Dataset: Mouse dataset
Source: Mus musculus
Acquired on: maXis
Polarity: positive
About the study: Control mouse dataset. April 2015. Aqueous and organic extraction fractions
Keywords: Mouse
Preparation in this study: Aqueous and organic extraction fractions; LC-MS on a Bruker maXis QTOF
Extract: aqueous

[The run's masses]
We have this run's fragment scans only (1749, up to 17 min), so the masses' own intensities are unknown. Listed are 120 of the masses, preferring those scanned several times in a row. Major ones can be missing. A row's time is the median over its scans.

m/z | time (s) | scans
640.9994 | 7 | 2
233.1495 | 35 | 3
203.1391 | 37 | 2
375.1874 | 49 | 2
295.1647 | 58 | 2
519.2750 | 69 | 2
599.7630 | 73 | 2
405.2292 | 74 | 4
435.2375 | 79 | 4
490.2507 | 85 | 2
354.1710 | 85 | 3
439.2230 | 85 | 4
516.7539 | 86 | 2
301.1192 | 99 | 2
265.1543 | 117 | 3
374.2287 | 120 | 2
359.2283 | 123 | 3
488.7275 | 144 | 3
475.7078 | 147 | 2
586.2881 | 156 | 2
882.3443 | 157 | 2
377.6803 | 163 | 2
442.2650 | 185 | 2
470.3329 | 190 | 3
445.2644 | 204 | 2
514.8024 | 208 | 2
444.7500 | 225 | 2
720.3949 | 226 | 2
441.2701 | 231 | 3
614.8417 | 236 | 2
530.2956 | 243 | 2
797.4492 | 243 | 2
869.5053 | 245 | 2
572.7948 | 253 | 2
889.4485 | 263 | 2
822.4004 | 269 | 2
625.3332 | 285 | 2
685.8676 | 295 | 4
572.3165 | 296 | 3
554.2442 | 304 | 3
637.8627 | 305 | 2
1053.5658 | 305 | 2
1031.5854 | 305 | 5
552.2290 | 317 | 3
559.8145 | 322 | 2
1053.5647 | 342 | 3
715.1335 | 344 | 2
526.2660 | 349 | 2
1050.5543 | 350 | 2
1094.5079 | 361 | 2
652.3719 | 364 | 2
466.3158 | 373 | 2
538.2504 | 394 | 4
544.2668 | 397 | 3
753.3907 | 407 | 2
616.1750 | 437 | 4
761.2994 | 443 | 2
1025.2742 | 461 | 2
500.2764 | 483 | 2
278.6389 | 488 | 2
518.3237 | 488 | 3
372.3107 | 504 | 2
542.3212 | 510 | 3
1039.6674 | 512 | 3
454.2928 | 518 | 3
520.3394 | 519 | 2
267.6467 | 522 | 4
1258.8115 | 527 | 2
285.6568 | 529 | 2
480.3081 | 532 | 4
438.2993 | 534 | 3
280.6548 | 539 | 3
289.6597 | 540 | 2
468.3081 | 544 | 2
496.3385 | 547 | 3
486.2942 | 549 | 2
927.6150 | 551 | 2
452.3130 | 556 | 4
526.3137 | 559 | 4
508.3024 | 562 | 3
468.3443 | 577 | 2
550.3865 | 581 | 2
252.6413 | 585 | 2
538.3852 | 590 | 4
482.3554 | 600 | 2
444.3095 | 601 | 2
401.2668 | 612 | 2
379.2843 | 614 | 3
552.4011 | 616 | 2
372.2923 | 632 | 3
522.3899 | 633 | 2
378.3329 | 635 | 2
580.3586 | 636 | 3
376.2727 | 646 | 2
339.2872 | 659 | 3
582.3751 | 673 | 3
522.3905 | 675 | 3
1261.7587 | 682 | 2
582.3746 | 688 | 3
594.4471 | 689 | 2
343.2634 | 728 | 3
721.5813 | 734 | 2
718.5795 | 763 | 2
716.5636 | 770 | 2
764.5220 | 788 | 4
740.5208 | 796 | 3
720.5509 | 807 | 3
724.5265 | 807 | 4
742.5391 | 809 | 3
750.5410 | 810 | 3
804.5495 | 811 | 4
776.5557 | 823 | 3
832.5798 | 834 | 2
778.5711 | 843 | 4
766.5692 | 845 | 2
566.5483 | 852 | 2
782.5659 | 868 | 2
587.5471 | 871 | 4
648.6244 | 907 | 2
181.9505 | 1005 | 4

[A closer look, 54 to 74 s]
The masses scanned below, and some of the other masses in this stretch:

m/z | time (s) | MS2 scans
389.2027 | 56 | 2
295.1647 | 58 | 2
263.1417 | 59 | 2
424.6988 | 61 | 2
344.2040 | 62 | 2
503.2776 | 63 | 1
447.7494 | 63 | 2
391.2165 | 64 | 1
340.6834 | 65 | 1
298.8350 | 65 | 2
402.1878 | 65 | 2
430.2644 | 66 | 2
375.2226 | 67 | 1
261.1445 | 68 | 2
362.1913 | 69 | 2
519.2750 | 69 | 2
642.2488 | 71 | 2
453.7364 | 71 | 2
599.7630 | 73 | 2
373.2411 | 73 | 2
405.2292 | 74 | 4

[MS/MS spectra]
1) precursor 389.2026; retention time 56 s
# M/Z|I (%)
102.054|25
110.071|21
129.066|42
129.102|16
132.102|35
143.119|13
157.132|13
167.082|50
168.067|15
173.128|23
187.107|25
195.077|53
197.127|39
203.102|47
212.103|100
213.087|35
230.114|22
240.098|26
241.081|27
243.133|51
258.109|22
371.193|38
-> Peaks explained: 212.103 C9H14N3O3+, 195.077 C9H11N2O3+. [M+H]+ of C16H28N4O7; a weak lead is Glu-Gln-Leu, CC(C)CC(NC(=O)C(CCC(N)=O)NC(=O)C(N)CCC(=O)O)C(=O)O or something close to it. Estimated probability 0.51.
Structure candidates for C16H28N4O7 [M+H]+, most likely first: Glu-Gln-Leu, CC(C)CC(NC(=O)C(CCC(N)=O)NC(=O)C(N)CCC(=O)O)C(=O)O: 18%; Gln-Glu-Ile, CCC(C)C(NC(=O)C(CCC(=O)O)NC(=O)C(N)CCC(N)=O)C(=O)O: 6%; Gln-Glu-Leu, CC(C)CC(NC(=O)C(CCC(=O)O)NC(=O)C(N)CCC(N)=O)C(=O)O: 5%; Glu-Gln-Ile, CCC(C)C(NC(=O)C(CCC(N)=O)NC(=O)C(N)CCC(=O)O)C(=O)O: 4%; something else: 67%

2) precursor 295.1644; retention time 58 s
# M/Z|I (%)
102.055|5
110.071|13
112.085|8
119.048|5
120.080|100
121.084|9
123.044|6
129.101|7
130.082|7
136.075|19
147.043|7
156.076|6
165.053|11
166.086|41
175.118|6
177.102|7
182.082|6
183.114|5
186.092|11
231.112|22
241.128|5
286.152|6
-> Peaks explained: 231.112 C13H15N2O2+, 166.086 C9H12NO2+, 165.053 C9H9O3+, 136.075 C8H10NO+. Tentative composition C15H23N2O4+. Estimated probability 0.63.
Structure candidates for C15H22N2O4 [M+H]+, most likely first: H-Leu-Tyr-OH, CC(C)CC(N)C(=O)NC(Cc1ccc(O)cc1)C(=O)O: 7%; 2-(6-aminohexanoylamino)-3-(4-hydroxyphenyl)propanoic acid, NCCCCCC(=O)NC(Cc1ccc(O)cc1)C(=O)O: 6%; something else: 87%

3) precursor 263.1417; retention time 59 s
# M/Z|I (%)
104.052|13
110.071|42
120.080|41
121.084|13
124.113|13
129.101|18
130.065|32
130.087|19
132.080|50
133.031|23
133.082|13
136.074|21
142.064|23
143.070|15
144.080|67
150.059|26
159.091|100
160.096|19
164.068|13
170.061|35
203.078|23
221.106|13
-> Tentative composition C11H23N2O3S+. The call may need more than this one scan. Estimated probability 0.67.

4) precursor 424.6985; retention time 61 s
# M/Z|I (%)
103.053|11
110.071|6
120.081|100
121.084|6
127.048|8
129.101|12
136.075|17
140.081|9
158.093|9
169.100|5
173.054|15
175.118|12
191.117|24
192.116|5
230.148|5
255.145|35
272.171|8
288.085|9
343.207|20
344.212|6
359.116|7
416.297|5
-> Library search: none. Formula: undetermined. Small ions: 173.054 C6H9N2O4+, 110.071 C5H8N3+, 103.053 C8H7+.

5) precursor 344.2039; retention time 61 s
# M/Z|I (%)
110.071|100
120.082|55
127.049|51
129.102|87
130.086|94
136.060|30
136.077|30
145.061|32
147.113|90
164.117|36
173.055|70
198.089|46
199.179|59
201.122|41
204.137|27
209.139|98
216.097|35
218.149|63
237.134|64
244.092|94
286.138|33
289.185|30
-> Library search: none. Formula: undetermined. Small ions: 164.117 C9H14N3+, 130.086 C6H12NO2+, 127.049 C5H7N2O2+, 110.071 C5H8N3+. Possible markers: 110.071 (histidine immonium).

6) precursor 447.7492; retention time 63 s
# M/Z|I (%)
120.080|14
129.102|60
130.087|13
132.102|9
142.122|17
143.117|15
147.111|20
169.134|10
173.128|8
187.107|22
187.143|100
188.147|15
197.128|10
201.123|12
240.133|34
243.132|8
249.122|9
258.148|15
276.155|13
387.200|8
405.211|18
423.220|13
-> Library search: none. Formula: undetermined. Small ions: 169.134 C9H17N2O+, 132.102 C6H14NO2+, 130.087 C6H12NO2+.

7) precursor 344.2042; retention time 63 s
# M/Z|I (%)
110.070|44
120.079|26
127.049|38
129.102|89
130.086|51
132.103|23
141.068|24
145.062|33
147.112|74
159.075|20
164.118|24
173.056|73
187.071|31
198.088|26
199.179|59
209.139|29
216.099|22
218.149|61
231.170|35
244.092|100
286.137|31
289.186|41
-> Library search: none. Formula: undetermined. Small ions: 147.112 C6H15N2O2+, 127.049 C5H7N2O2+.

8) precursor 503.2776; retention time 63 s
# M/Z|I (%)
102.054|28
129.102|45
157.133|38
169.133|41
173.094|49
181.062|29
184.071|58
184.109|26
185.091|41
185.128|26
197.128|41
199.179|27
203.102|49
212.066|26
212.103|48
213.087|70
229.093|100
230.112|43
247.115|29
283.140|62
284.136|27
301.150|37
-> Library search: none. Formula: undetermined. Small ions: 102.054 C4H8NO2+.

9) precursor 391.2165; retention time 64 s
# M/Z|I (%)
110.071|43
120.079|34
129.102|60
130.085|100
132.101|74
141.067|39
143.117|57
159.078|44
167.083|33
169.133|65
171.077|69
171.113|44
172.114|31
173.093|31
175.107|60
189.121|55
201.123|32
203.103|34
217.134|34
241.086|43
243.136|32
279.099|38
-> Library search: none. Formula: undetermined. Small ions: 110.071 C5H8N3+. Possible markers: 110.071 (histidine immonium).

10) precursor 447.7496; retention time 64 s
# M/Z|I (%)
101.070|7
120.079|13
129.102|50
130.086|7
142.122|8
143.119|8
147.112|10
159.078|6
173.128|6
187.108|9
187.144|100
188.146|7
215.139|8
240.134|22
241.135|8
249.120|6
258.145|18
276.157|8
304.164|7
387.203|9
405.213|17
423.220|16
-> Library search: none. Formula: undetermined. Small ions: 147.112 C6H15N2O2+, 101.070 C4H9N2O+.

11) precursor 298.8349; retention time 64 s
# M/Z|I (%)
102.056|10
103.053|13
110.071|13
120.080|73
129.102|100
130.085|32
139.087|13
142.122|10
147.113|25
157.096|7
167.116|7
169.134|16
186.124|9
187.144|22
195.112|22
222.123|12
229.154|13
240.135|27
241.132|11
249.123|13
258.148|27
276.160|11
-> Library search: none. Formula: undetermined.

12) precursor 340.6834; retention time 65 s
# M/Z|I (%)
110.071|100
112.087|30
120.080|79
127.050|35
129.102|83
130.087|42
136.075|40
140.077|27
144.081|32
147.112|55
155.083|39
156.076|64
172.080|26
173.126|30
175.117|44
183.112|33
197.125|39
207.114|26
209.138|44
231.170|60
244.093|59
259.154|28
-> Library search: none. Formula: undetermined. Small ions: 130.087 C6H12NO2+, 110.071 C5H8N3+. Possible markers: 110.071 (histidine immonium).

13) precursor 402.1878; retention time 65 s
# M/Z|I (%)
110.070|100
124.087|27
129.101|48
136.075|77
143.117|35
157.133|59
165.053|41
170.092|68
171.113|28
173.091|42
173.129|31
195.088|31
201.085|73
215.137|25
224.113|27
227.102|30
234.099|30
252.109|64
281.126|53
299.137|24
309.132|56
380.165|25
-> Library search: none. Formula: undetermined. Small ions: 173.091 C7H13N2O3+, 110.070 C5H8N3+. Possible markers: 110.070 (histidine immonium).

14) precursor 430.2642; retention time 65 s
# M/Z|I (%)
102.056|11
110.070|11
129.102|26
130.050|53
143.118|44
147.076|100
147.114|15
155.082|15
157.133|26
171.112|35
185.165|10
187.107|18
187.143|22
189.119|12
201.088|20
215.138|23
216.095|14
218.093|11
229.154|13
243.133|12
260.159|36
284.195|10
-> Fragment formulas: 147.076 C5H11N2O3+, 143.118 C7H15N2O+, 130.050 C5H8NO3+. Tentative composition C19H36N5O6+. Estimated probability 0.52.

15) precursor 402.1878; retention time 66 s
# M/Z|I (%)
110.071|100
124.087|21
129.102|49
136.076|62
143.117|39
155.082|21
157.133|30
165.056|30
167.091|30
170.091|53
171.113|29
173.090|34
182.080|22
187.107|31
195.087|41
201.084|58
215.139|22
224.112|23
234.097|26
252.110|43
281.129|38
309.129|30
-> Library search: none. Formula: undetermined. Small ions: 136.076 C8H10NO+. Possible markers: 136.076 (tyrosine immonium).

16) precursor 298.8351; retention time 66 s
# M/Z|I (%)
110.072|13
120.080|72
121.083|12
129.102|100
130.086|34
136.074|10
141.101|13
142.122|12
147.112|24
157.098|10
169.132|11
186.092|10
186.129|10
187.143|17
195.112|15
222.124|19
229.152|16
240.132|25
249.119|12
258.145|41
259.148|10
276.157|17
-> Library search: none. Formula: undetermined.

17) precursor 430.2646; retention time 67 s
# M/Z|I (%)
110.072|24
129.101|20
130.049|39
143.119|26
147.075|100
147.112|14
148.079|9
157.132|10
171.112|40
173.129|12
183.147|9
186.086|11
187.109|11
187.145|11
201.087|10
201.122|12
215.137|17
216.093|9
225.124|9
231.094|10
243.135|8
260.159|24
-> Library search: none. Formula: undetermined. Small ions: 147.112 C6H15N2O2+, 147.075 C5H11N2O3+, 130.049 C5H8NO3+.

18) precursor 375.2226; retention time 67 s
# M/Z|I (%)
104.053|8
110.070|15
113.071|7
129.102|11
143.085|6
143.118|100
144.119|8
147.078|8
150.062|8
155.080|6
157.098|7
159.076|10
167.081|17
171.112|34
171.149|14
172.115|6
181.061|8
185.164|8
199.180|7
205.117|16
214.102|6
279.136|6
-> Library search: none. Candidate ion formulas, none certain: C16H31N4O6+ 0.10. Small ions: 143.085 C11H11+, 113.071 C5H9N2O+, 110.070 C5H8N3+. Possible markers: 110.070 (histidine immonium).

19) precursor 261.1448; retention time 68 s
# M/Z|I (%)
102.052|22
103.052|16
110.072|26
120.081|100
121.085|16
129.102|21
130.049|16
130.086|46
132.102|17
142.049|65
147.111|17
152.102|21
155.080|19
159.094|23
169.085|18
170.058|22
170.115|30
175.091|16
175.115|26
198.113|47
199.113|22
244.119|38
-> Composition C11H21N2O5+; not identified further. A better scan would help confirm this.

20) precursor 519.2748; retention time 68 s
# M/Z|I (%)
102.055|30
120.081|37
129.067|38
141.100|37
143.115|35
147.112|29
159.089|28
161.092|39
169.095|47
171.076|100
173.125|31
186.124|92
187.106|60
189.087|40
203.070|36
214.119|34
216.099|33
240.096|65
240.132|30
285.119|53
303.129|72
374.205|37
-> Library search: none. Formula: undetermined. Small ions: 171.076 C7H11N2O3+, 147.112 C6H15N2O2+, 102.055 C4H8NO2+.

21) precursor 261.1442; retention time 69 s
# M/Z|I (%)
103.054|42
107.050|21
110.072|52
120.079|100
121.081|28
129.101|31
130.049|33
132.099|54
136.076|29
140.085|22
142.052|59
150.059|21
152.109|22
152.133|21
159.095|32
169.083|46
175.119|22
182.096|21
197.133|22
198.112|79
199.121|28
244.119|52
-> Composition C11H21N2O5+; not identified further. A better scan would help confirm this.

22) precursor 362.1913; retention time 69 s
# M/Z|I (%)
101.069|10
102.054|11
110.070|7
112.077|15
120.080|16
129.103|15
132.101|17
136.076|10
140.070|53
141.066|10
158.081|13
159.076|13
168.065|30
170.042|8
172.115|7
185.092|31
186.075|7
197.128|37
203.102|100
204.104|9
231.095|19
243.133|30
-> Fragments: 203.102 C8H15N2O4+, 197.128 C10H17N2O2+, 140.070 C7H10NO2+. Ion C15H28N3O7+, likely [M+H]+ of C15H27N3O7; structure open. Estimated probability 0.93.
Structure candidates for C15H27N3O7 [M+H]+, most likely first: Thr-Glu-Leu, CC(C)CC(NC(=O)C(CCC(=O)O)NC(=O)C(N)C(C)O)C(=O)O: 16%; Thr-Glu-Ile, CCC(C)C(NC(=O)C(CCC(=O)O)NC(=O)C(N)C(C)O)C(=O)O: 14%; something else: 70%

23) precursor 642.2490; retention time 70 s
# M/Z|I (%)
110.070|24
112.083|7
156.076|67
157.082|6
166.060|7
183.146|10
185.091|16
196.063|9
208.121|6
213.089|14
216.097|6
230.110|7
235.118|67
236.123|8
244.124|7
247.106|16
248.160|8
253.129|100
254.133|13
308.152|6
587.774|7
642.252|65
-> Fragment formulas: 156.076 C6H10N3O2+, 110.070 C5H8N3+. Ion C29H36N7O10+, likely [M+H]+ of C29H35N7O10; structure open. Estimated probability 0.94. Likely class: Polypeptides.
Structure candidates for C29H35N7O10 [M+H]+, most likely first: O=C(O)CC(NC(=O)C(Cc1ccc(O)cc1)NC(=O)C1CCC(=O)N1)C(=O)N1CCCC1C(=O)NC(Cc1cnc[nH]1)C(=O)O (in silico): 22%; something else: 78%

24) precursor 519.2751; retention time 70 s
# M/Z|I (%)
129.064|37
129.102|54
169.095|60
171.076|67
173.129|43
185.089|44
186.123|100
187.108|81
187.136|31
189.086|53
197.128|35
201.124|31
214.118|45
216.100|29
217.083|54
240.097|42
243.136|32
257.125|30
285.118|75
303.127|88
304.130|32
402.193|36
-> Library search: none. Formula: undetermined. Small ions: 171.076 C7H11N2O3+.

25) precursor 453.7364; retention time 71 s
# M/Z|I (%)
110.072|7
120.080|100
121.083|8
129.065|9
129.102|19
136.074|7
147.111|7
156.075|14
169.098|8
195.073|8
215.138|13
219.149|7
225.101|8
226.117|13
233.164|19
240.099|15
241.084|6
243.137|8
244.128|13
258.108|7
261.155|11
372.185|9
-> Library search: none. Formula: undetermined.

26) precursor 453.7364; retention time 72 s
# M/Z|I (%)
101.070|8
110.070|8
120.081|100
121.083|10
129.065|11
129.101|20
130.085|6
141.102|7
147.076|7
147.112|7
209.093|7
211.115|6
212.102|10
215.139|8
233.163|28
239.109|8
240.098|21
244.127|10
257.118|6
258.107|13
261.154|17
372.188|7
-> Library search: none. Formula: undetermined. Small ions: 147.112 C6H15N2O2+, 147.076 C5H11N2O3+, 129.065 C5H9N2O2+, 101.070 C4H9N2O+.

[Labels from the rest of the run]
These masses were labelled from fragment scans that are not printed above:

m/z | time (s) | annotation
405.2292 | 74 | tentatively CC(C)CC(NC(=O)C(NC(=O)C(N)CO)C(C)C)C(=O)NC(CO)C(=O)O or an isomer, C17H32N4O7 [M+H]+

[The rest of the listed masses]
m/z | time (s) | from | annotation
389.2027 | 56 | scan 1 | tentatively Glu-Gln-Leu or an isomer, C16H28N4O7 [M+H]+
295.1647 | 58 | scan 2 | tentatively C15H23N2O4+
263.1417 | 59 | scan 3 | tentatively C11H23N2O3S+
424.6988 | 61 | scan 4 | unassigned
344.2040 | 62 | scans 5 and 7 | unassigned
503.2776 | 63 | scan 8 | unassigned
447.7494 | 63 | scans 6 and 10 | unassigned
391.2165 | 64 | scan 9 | unassigned
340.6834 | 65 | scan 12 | unassigned
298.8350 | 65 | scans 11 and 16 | unassigned
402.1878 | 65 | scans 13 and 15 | unassigned
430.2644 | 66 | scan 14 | tentatively C19H36N5O6+
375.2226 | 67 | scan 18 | unassigned
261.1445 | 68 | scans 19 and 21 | probably C11H21N2O5+
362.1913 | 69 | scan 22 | probably C15H27N3O7 [M+H]+
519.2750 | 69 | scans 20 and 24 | unassigned
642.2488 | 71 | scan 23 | probably C29H35N7O10 [M+H]+
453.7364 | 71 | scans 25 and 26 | unassigned
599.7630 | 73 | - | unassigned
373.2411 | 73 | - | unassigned